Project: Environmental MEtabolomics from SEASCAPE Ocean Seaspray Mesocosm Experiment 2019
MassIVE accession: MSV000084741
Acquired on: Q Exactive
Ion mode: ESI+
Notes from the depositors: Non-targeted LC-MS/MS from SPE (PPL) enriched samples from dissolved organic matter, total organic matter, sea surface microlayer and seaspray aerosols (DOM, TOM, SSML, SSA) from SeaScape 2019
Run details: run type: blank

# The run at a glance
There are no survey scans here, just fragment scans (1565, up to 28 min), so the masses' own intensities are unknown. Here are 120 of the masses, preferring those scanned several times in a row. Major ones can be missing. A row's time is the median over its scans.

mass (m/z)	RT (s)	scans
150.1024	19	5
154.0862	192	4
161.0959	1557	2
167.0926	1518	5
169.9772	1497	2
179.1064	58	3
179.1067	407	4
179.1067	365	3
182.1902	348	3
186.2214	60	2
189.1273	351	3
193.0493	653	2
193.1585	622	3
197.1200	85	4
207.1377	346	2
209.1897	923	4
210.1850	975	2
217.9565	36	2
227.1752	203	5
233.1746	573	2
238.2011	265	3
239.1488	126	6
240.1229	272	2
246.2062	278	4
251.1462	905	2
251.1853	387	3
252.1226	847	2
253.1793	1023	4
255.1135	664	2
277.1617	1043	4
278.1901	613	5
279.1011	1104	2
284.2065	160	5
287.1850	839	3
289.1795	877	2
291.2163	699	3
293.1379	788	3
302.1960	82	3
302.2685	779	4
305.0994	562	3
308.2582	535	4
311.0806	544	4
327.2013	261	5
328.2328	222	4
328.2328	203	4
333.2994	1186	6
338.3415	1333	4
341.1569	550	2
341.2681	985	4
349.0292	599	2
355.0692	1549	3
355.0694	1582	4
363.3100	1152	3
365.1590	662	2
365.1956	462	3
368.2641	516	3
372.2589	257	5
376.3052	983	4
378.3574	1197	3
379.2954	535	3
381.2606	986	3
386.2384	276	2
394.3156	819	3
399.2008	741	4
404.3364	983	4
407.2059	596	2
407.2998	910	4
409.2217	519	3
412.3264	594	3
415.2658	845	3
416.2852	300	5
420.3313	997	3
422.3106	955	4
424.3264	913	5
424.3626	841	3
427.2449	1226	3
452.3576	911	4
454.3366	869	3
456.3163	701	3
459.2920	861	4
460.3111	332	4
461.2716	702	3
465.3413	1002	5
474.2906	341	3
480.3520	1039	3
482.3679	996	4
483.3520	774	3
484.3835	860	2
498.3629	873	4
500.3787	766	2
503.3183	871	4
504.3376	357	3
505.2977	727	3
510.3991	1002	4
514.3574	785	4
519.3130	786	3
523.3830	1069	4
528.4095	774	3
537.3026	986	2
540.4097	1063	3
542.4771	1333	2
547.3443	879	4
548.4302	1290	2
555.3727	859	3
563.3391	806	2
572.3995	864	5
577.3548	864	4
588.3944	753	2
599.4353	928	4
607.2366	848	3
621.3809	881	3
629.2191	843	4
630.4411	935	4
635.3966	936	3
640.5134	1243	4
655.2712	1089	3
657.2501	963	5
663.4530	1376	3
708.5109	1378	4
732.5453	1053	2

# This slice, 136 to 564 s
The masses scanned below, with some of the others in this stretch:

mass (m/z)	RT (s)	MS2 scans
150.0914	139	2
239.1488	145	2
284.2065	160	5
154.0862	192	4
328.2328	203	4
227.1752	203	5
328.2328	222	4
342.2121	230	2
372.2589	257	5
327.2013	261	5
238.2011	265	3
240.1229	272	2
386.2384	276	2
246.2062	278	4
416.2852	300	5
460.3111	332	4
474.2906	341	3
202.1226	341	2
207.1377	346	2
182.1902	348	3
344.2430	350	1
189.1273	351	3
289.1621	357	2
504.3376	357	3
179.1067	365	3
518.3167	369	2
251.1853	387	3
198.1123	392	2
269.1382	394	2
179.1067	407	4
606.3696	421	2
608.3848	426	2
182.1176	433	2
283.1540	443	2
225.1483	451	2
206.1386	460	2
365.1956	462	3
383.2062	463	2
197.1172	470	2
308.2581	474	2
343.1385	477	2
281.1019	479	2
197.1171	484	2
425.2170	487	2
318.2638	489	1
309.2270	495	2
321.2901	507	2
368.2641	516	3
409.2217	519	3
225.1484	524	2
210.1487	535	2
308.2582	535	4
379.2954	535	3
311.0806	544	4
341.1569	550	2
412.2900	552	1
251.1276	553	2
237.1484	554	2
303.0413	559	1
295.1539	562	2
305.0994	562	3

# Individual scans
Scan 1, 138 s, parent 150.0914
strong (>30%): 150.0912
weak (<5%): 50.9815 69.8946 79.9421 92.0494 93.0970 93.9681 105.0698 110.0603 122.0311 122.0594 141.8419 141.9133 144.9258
Likely formula C9H11NO ([M+H]+, ion C9H12NO+). A better scan would help confirm this.
Structure candidates for C9H11NO [M+H]+, most likely first: 9-azabicyclo[4.2.1]nona-2,4-diene-9-carbaldehyde, O=CN1C2C=CC=CC1CC2: 0.10; something else: 0.90
Assigned peaks: 150.0912 precursor; 122.0594 C7H8NO+ (loss of C2H4); 110.0603 C6H8NO+ (loss of C3H4); 105.0698 C8H9+ (loss of CH3NO); 92.0494 C6H6N+ (loss of C3H6O)

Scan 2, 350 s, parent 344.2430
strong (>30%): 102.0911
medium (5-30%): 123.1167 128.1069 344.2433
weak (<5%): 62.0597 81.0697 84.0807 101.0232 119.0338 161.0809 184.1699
Likely formula C18H33NO5 ([M+H]+, ion C18H34NO5+). Likely class: Fatty Acyls.
Structure candidates for C18H33NO5 [M+H]+, most likely first: CCCOC(=O)CCC(=O)OC1CC(C)(C)N(CCO)C(C)(C)C1 (in silico): 0.07; CC(C)OC(=O)CCC(=O)OC1CC(C)(C)N(CCO)C(C)(C)C1 (in silico): 0.04; something else: 0.89
Assigned peaks: 344.2433 precursor; 128.1069 C7H14NO+; 123.1167 C9H15+; 102.0911 C5H12NO+; 101.0232 C4H5O3+

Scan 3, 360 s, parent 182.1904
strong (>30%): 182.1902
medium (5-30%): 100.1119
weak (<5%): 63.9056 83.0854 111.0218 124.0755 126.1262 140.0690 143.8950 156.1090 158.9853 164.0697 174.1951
Ion formula C12H24N+; adduct and structure open. A better scan would help confirm this.
Assigned peaks: 182.1902 precursor; 100.1119 C6H14N+ (loss of C6H10); 83.0854 C6H11+ (loss of C6H13N)

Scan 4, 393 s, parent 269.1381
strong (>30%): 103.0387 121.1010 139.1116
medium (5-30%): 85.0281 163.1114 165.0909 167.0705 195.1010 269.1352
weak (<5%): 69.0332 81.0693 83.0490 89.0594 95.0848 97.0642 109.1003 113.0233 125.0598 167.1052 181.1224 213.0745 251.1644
Tentative composition C14H21O5+.
Assigned peaks: 269.1352 precursor; 195.1010 C11H15O3+ (loss of C3H6O2); 181.1224 C11H17O2+ (loss of C3H4O3); 167.0705 C9H11O3+ (loss of C5H10O2); 165.0909 C10H13O2+ (loss of C4H8O3); 163.1114 C11H15O+ (loss of C3H6O4); 139.1116 C9H15O+ (loss of C5H6O4); 121.1010 C9H13+ (loss of C5H8O5); 113.0233 C5H5O3+ (loss of C9H16O2); 103.0387 C4H7O3+ (loss of C10H14O2); 85.0281 C4H5O2+ (loss of C10H16O3); 83.0490 C5H7O+ (loss of C9H14O4)

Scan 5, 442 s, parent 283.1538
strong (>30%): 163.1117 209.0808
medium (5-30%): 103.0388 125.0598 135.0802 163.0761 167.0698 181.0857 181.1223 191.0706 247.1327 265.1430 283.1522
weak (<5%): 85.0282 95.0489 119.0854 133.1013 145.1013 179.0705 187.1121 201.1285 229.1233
Likely formula C15H22O5 ([M+H]+, ion C15H23O5+).
Structure candidates for C15H22O5 [M+H]+, most likely first: artemisinin, CC1CCC2C(C)C(=O)OC3OC4(C)CCC1C32OO4: 0.25; CC1CCC2C(C)C(=O)OC23C2OOC(C)(CCC13)O2: 0.09; CC1CCC23OOC(C)(O2)C2OC3(C1)C(C)C(=O)C2C: 0.06; Pleurospiroketal E, CC1=C2CCC(C)(O)C(O)C2OC12OC(C)(C)CC2=O: 0.06; something else: 0.54
Assigned peaks: 283.1522 precursor; 265.1430 C15H21O4+ (loss of H2O); 247.1327 C15H19O3+ (loss of 2 H2O); 209.0808 C11H13O4+ (loss of C4H10O); 181.1223 C11H17O2+ (loss of C4H6O3); 181.0857 C10H13O3+ (loss of C5H10O2); 167.0698 C9H11O3+ (loss of C6H12O2); 163.1117 C11H15O+ (loss of C4H8O4); 135.0802 C9H11O+ (loss of C6H12O4); 125.0598 C7H9O2+ (loss of C8H14O3); 103.0388 C4H7O3+ (loss of C11H16O2)

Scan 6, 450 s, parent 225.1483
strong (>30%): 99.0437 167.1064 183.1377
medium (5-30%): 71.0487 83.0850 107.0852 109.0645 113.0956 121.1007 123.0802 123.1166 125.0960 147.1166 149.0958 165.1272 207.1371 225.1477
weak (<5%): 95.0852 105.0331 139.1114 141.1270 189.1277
Ion formula C13H21O3+; adduct and structure open.
Assigned peaks: 225.1477 precursor; 207.1371 C13H19O2+ (loss of H2O); 189.1277 C13H17O+ (loss of 2 H2O); 183.1377 C11H19O2+ (loss of C2H2O); 167.1064 C10H15O2+ (loss of C3H6O); 165.1272 C11H17O+ (loss of C2H4O2); 149.0958 C10H13O+ (loss of C3H8O2); 147.1166 C11H15+ (loss of C2H6O3); 139.1114 C9H15O+ (loss of C4H6O2); 125.0960 C8H13O+ (loss of C5H8O2); 123.1166 C9H15+ (loss of C4H6O3); 123.0802 C8H11O+ (loss of C5H10O2); 121.1007 C9H13+ (loss of C4H8O3); 113.0956 C7H13O+ (loss of C6H8O2); 109.0645 C7H9O+ (loss of C6H12O2); 107.0852 C8H11+ (loss of C5H10O3); 99.0437 C5H7O2+ (loss of C8H14O); 83.0850 C6H11+ (loss of C7H10O3); 71.0487 C4H7O+ (loss of C9H14O2)

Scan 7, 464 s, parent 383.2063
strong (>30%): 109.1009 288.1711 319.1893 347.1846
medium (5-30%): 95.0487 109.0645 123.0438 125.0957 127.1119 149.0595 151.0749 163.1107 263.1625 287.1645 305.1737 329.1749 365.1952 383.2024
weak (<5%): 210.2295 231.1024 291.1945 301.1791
Ion formula C20H31O7+; adduct and structure open.
Assigned peaks: 383.2024 precursor; 365.1952 C20H29O6+ (loss of H2O); 347.1846 C20H27O5+ (loss of 2 H2O); 329.1749 C20H25O4+ (loss of 3 H2O); 319.1893 C19H27O4+ (loss of CH2O2 + H2O); 305.1737 C18H25O4+ (loss of C2H6O3); 291.1945 C18H27O3+ (loss of C2H4O4); 288.1711 C18H24O3+•; 287.1645 C18H23O3+; 163.1107 C11H15O+; 151.0749 C9H11O2+; 149.0595 C9H9O2+; 127.1119 C8H15O+; 125.0957 C8H13O+; 123.0438 C7H7O2+; 109.1009 C8H13+; 109.0645 C7H9O+; 95.0487 C6H7O+

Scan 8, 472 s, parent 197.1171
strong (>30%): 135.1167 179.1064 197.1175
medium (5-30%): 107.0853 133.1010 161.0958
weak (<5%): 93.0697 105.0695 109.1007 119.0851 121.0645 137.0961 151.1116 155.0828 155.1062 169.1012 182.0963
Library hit: Loliolide; C11H16O3; [M+H]+; CC1(C)CC(O)CC2(C)OC(=O)C=C12. Stereochemistry is not determined.
Assigned peaks: 197.1175 precursor; 179.1064 C11H15O2+ (loss of H2O); 161.0958 C11H13O+ (loss of 2 H2O); 151.1116 C10H15O+ (loss of CH2O2); 137.0961 C9H13O+ (loss of C2H4O2); 135.1167 C10H15+ (loss of CH2O3); 133.1010 C10H13+ (loss of CH2O2 + H2O); 121.0645 C8H9O+ (loss of C3H8O2); 119.0851 C9H11+ (loss of C2H6O3); 109.1007 C8H13+ (loss of C3H4O3); 107.0853 C8H11+ (loss of C3H6O3); 105.0695 C8H9+ (loss of C3H8O3); 93.0697 C7H9+ (loss of C4H8O3)

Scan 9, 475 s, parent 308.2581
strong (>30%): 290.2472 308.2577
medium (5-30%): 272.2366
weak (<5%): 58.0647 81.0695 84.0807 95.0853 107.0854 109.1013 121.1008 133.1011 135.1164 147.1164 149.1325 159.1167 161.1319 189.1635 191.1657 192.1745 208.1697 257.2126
Likely formula C19H33NO2 ([M+H]+, ion C19H34NO2+).
Assigned peaks: 308.2577 precursor; 290.2472 C19H32NO+ (loss of H2O); 272.2366 C19H30N+ (loss of 2 H2O); 192.1745 C13H22N+ (loss of C6H12O2); 81.0695 C6H9+; 58.0647 C3H8N+

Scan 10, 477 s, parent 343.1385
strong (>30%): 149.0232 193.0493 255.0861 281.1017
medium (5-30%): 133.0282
Likely formula C16H22O8 ([M+H]+, ion C16H23O8+). Likely class: Benzene and substituted derivatives.
Structure candidates for C16H22O8 [M+H]+, most likely first: bis[2-(2-hydroxyethoxy)ethyl] benzene-1,3-dicarboxylate, O=C(OCCOCCO)c1cccc(C(=O)OCCOCCO)c1: 0.11; bis[2-(2-hydroxyethoxy)ethyl] benzene-1,4-dicarboxylate, O=C(OCCOCCO)c1ccc(C(=O)OCCOCCO)cc1: 0.10; something else: 0.79
Assigned peaks: 281.1017 C14H17O6+ (loss of C2H6O2); 255.0861 C12H15O6+ (loss of C4H8O2); 193.0493 C10H9O4+ (loss of C6H14O4); 149.0232 C8H5O3+ (loss of C8H18O5); 133.0282 C8H5O2+

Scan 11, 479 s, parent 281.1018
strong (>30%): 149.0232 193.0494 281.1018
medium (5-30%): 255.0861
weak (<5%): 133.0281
Tentative composition C14H17O6+.
Assigned peaks: 281.1018 precursor; 255.0861 C12H15O6+ (loss of C2H2); 193.0494 C10H9O4+ (loss of C4H8O2); 149.0232 C8H5O3+ (loss of C6H12O3); 133.0281 C8H5O2+ (loss of C6H12O4)

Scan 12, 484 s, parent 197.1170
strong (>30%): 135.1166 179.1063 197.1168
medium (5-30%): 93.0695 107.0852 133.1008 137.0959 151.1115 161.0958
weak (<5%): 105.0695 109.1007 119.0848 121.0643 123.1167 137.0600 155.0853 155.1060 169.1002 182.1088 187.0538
Putatively Loliolide (C11H16O3, [M+H]+): C1(C)(C)CC(O)CC2(C)OC(=O)C=C12.
Assigned peaks: 197.1168 precursor; 179.1063 C11H15O2+ (loss of H2O); 161.0958 C11H13O+ (loss of 2 H2O); 151.1115 C10H15O+ (loss of CH2O2); 137.0959 C9H13O+ (loss of C2H4O2); 137.0600 C8H9O2+ (loss of C3H8O); 135.1166 C10H15+ (loss of CH2O3); 133.1008 C10H13+ (loss of CH2O2 + H2O); 123.1167 C9H15+ (loss of C2H2O3); 121.0643 C8H9O+ (loss of C3H8O2); 119.0848 C9H11+ (loss of C2H6O3); 109.1007 C8H13+ (loss of C3H4O3); 107.0852 C8H11+ (loss of C3H6O3); 105.0695 C8H9+ (loss of C3H8O3); 93.0695 C7H9+ (loss of C4H8O3)

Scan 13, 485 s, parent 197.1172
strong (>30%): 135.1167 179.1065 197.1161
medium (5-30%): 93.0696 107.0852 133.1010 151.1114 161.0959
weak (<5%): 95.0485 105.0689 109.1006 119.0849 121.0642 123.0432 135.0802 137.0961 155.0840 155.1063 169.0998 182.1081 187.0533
Loliolide, C11H16O3, [M+H]+, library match (level 2). SMILES CC1(C)CC(O)CC2(C)OC(=O)C=C12.
Assigned peaks: 197.1161 precursor; 179.1065 C11H15O2+ (loss of H2O); 161.0959 C11H13O+ (loss of 2 H2O); 151.1114 C10H15O+ (loss of CH2O2); 137.0961 C9H13O+ (loss of C2H4O2); 135.1167 C10H15+ (loss of CH2O3); 135.0802 C9H11O+ (loss of C2H6O2); 133.1010 C10H13+ (loss of CH2O2 + H2O); 123.0432 C7H7O2+ (loss of C4H10O); 121.0642 C8H9O+ (loss of C3H8O2); 119.0849 C9H11+ (loss of C2H6O3); 109.1006 C8H13+ (loss of C3H4O3); 107.0852 C8H11+ (loss of C3H6O3); 105.0689 C8H9+ (loss of C3H8O3); 95.0485 C6H7O+ (loss of C5H10O2); 93.0696 C7H9+ (loss of C4H8O3)

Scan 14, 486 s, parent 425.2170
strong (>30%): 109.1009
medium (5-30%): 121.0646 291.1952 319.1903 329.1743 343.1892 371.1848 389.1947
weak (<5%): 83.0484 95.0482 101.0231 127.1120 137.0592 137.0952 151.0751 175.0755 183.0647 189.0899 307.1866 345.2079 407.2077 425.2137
Ion formula C22H33O8+; adduct and structure open.
Assigned peaks: 425.2137 precursor; 389.1947 C22H29O6+ (loss of 2 H2O); 371.1848 C22H27O5+ (loss of 3 H2O); 343.1892 C21H27O4+; 329.1743 C20H25O4+; 319.1903 C19H27O4+ (loss of C3H6O4); 291.1952 C18H27O3+ (loss of C4H6O5); 183.0647 C9H11O4+; 127.1120 C8H15O+; 121.0646 C8H9O+; 109.1009 C8H13+; 101.0231 C4H5O3+

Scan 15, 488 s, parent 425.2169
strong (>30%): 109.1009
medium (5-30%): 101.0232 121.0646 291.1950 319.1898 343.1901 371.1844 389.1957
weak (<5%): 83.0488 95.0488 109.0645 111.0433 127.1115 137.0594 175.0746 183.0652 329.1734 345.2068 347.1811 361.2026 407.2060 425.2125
Ion formula C22H33O8+; adduct and structure open.
Assigned peaks: 425.2125 precursor; 407.2060 C22H31O7+ (loss of H2O); 389.1957 C22H29O6+ (loss of 2 H2O); 371.1844 C22H27O5+ (loss of 3 H2O); 343.1901 C21H27O4+; 329.1734 C20H25O4+; 319.1898 C19H27O4+ (loss of C3H6O4); 291.1950 C18H27O3+ (loss of C4H6O5); 127.1115 C8H15O+; 121.0646 C8H9O+; 109.1009 C8H13+; 101.0232 C4H5O3+

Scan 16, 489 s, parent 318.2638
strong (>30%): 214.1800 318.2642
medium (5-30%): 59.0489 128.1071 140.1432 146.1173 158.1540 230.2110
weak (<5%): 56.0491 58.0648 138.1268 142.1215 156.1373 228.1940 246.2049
Likely formula C17H35NO4 ([M+H]+, ion C17H36NO4+).
Assigned peaks: 318.2642 precursor; 230.2110 C13H28NO2+ (loss of C4H8O2); 214.1800 C12H24NO2+ (loss of C5H12O2); 158.1540 C9H20NO+ (loss of C8H16O3); 146.1173 C7H16NO2+ (loss of C10H20O2); 140.1432 C9H18N+ (loss of C8H18O4); 128.1071 C7H14NO+ (loss of C10H22O3); 59.0489 C3H7O+

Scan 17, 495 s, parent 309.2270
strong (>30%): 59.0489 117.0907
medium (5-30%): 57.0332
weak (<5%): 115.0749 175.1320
Likely formula C15H32O6 ([M+H]+, ion C15H33O6+). Likely class: Organooxygen compounds.
Structure candidates for C15H32O6 [M+H]+, most likely first: PPG (5), CC(O)COC(C)COC(C)COC(C)COC(C)CO: 0.28; CC(O)COCC(C)OC(C)COCC(C)OC(C)CO: 0.08; CC(O)COC(C)COCC(C)OCC(C)OCC(C)O: 0.04; OCCCOCCCOCCCOCCCOCCCO: 0.03; something else: 0.57
Assigned peaks: 117.0907 C6H13O2+ (loss of C9H20O4); 59.0489 C3H7O+; 57.0332 C3H5O+

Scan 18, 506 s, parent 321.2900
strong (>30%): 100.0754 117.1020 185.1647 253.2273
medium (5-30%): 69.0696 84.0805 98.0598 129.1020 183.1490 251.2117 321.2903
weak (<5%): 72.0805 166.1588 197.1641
Tentative composition C20H37N2O+.
Assigned peaks: 321.2903 precursor; 253.2273 C15H29N2O+ (loss of C5H8); 251.2117 C15H27N2O+ (loss of C5H10); 185.1647 C10H21N2O+ (loss of C10H16); 183.1490 C10H19N2O+ (loss of C10H18); 129.1020 C6H13N2O+ (loss of C14H24); 117.1020 C5H13N2O+; 100.0754 C5H10NO+; 98.0598 C5H8NO+; 84.0805 C5H10N+; 69.0696 C5H9+

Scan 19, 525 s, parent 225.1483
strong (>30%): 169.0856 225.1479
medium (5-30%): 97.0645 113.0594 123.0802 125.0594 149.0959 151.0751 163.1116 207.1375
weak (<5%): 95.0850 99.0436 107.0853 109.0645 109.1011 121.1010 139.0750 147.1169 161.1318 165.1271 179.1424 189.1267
Ion formula C13H21O3+; adduct and structure open.
Assigned peaks: 225.1479 precursor; 207.1375 C13H19O2+ (loss of H2O); 189.1267 C13H17O+ (loss of 2 H2O); 179.1424 C12H19O+ (loss of CH2O2); 169.0856 C9H13O3+ (loss of C4H8); 165.1271 C11H17O+ (loss of C2H4O2); 163.1116 C11H15O+ (loss of C2H6O2); 161.1318 C12H17+ (loss of CH2O2 + H2O); 151.0751 C9H11O2+ (loss of C4H10O); 149.0959 C10H13O+ (loss of C3H8O2); 147.1169 C11H15+ (loss of C2H6O3); 139.0750 C8H11O2+ (loss of C5H10O); 125.0594 C7H9O2+ (loss of C6H12O); 123.0802 C8H11O+ (loss of C5H10O2); 121.1010 C9H13+ (loss of C4H8O3); 113.0594 C6H9O2+ (loss of C7H12O); 109.1011 C8H13+ (loss of C5H8O3); 109.0645 C7H9O+ (loss of C6H12O2); 107.0853 C8H11+ (loss of C5H10O3); 99.0436 C5H7O2+ (loss of C8H14O); 97.0645 C6H9O+ (loss of C7H12O2); 95.0850 C7H11+ (loss of C6H10O3)

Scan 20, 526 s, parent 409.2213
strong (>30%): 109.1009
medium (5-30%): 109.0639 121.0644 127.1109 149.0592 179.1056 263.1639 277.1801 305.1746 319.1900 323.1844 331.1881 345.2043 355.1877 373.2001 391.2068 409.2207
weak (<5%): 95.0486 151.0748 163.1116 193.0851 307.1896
Ion formula C22H33O7+; adduct and structure open.
Assigned peaks: 409.2207 precursor; 373.2001 C22H29O5+ (loss of 2 H2O); 345.2043 C21H29O4+ (loss of CH2O2 + H2O); 323.1844 C18H27O5+ (loss of C4H6O2); 319.1900 C19H27O4+ (loss of C3H6O3); 307.1896 C18H27O4+ (loss of C4H6O3); 305.1746 C18H25O4+ (loss of C4H8O3); 277.1801 C17H25O3+ (loss of C5H8O4); 263.1639 C16H23O3+ (loss of C6H10O4); 193.0851 C11H13O3+; 179.1056 C11H15O2+; 163.1116 C11H15O+; 151.0748 C9H11O2+; 149.0592 C9H9O2+; 127.1109 C8H15O+; 121.0644 C8H9O+; 109.1009 C8H13+; 109.0639 C7H9O+; 95.0486 C6H7O+

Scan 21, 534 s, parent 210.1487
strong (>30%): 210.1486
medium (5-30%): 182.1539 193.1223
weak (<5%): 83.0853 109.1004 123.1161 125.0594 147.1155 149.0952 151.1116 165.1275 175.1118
Ion formula C12H20NO2+; adduct and structure open.
Assigned peaks: 210.1486 precursor; 193.1223 C12H17O2+ (loss of NH3); 182.1539 C11H20NO+ (loss of CO); 175.1118 C12H15O+ (loss of H2O + NH3); 165.1275 C11H17O+ (loss of CH3NO); 151.1116 C10H15O+ (loss of C2H5NO); 125.0594 C7H9O2+ (loss of C5H11N); 123.1161 C9H15+ (loss of C3H5NO2); 109.1004 C8H13+ (loss of C4H7NO2); 83.0853 C6H11+ (loss of C6H9NO2)

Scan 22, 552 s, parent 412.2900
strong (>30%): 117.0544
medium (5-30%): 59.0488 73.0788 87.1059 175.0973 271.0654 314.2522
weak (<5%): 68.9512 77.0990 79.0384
Tentative composition C19H42NO8+.
Assigned peaks: 117.0544 C5H9O3+; 79.0384 C2H7O3+; 59.0488 C3H7O+

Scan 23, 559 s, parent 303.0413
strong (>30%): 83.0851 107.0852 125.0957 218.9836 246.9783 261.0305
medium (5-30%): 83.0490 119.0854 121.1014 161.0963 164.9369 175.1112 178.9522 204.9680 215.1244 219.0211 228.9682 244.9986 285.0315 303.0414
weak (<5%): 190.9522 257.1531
Mass differences fit H2O to 285.0315, C2H2O to 261.0305, C4H8 to 246.9783. Fragments with one fitting formula: 83.0851 C6H11+, 83.0490 C5H7O+. No confident formula. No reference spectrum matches.

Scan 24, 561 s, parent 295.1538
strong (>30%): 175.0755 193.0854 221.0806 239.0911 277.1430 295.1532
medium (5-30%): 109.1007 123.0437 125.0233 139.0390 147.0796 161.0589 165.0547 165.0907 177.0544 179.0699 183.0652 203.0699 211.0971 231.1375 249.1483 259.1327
Likely formula C16H22O5 ([M+H]+, ion C16H23O5+).
Assigned peaks: 295.1532 precursor; 277.1430 C16H21O4+ (loss of H2O); 259.1327 C16H19O3+ (loss of 2 H2O); 249.1483 C15H21O3+ (loss of CH2O2); 239.0911 C12H15O5+ (loss of C4H8); 231.1375 C15H19O2+ (loss of CH2O2 + H2O); 221.0806 C12H13O4+ (loss of C4H10O); 193.0854 C11H13O3+ (loss of C5H10O2); 183.0652 C9H11O4+ (loss of C7H12O); 179.0699 C10H11O3+ (loss of C6H12O2); 177.0544 C10H9O3+ (loss of C6H14O2); 175.0755 C11H11O2+ (loss of C5H12O3); 165.0907 C10H13O2+ (loss of C6H10O3); 165.0547 C9H9O3+ (loss of C7H14O2); 161.0589 C10H9O2+ (loss of C6H14O3); 147.0796 C10H11O+ (loss of C6H12O4); 139.0390 C7H7O3+ (loss of C9H16O2); 125.0233 C6H5O3+ (loss of C10H18O2); 123.0437 C7H7O2+ (loss of C9H16O3); 109.1007 C8H13+ (loss of C8H10O5)

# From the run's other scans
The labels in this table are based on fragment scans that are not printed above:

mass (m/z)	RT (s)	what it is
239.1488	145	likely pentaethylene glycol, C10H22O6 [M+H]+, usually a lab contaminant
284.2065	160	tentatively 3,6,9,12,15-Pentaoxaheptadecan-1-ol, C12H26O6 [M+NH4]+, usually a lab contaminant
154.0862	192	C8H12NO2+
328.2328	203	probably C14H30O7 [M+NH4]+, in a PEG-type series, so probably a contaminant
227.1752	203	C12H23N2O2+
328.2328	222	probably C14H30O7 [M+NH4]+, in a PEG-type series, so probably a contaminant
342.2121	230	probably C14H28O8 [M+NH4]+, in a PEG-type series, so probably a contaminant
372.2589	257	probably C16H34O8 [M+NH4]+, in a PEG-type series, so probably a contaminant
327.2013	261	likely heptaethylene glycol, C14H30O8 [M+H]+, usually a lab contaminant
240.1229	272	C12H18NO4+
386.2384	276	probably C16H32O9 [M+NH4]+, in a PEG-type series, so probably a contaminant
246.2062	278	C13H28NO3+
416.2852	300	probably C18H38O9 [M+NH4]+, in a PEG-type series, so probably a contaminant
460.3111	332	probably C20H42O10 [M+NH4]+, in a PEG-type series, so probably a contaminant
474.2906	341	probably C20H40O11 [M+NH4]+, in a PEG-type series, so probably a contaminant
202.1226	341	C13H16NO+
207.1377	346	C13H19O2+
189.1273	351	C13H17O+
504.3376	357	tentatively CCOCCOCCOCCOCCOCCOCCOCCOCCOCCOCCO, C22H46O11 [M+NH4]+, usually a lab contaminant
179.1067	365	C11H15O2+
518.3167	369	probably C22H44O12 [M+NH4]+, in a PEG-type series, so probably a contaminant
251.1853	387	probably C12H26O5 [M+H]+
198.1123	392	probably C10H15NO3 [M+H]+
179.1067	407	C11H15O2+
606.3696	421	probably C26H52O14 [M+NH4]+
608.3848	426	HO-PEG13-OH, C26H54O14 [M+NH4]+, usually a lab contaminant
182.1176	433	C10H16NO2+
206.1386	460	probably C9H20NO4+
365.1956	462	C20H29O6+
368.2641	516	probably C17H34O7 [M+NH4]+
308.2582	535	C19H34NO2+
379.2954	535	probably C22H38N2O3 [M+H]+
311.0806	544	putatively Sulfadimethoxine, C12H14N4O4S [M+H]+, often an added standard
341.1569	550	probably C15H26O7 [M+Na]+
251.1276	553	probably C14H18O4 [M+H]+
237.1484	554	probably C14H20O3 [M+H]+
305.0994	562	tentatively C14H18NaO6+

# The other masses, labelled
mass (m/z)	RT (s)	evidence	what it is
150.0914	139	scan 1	probably C9H11NO [M+H]+
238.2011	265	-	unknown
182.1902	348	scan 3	probably C12H24N+
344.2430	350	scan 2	probably C18H33NO5 [M+H]+
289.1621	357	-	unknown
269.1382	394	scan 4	tentatively C14H21O5+
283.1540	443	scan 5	probably C15H22O5 [M+H]+
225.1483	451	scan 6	C13H21O3+
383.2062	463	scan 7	C20H31O7+
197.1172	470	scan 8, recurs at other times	putatively Loliolide, C11H16O3 [M+H]+ (perhaps background, or a peak's tail)
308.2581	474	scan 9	probably C19H33NO2 [M+H]+
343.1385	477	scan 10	probably C16H22O8 [M+H]+
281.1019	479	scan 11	tentatively C14H17O6+
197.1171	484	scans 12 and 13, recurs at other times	putatively Loliolide, C11H16O3 [M+H]+ (perhaps background, or a peak's tail)
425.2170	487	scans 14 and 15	C22H33O8+
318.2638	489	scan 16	probably C17H35NO4 [M+H]+
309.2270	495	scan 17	probably C15H32O6 [M+H]+
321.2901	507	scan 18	tentatively C20H37N2O+
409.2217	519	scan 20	C22H33O7+
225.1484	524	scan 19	C13H21O3+
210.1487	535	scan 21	C12H20NO2+
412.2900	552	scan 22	tentatively C19H42NO8+
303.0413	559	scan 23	unknown
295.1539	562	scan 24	probably C16H22O5 [M+H]+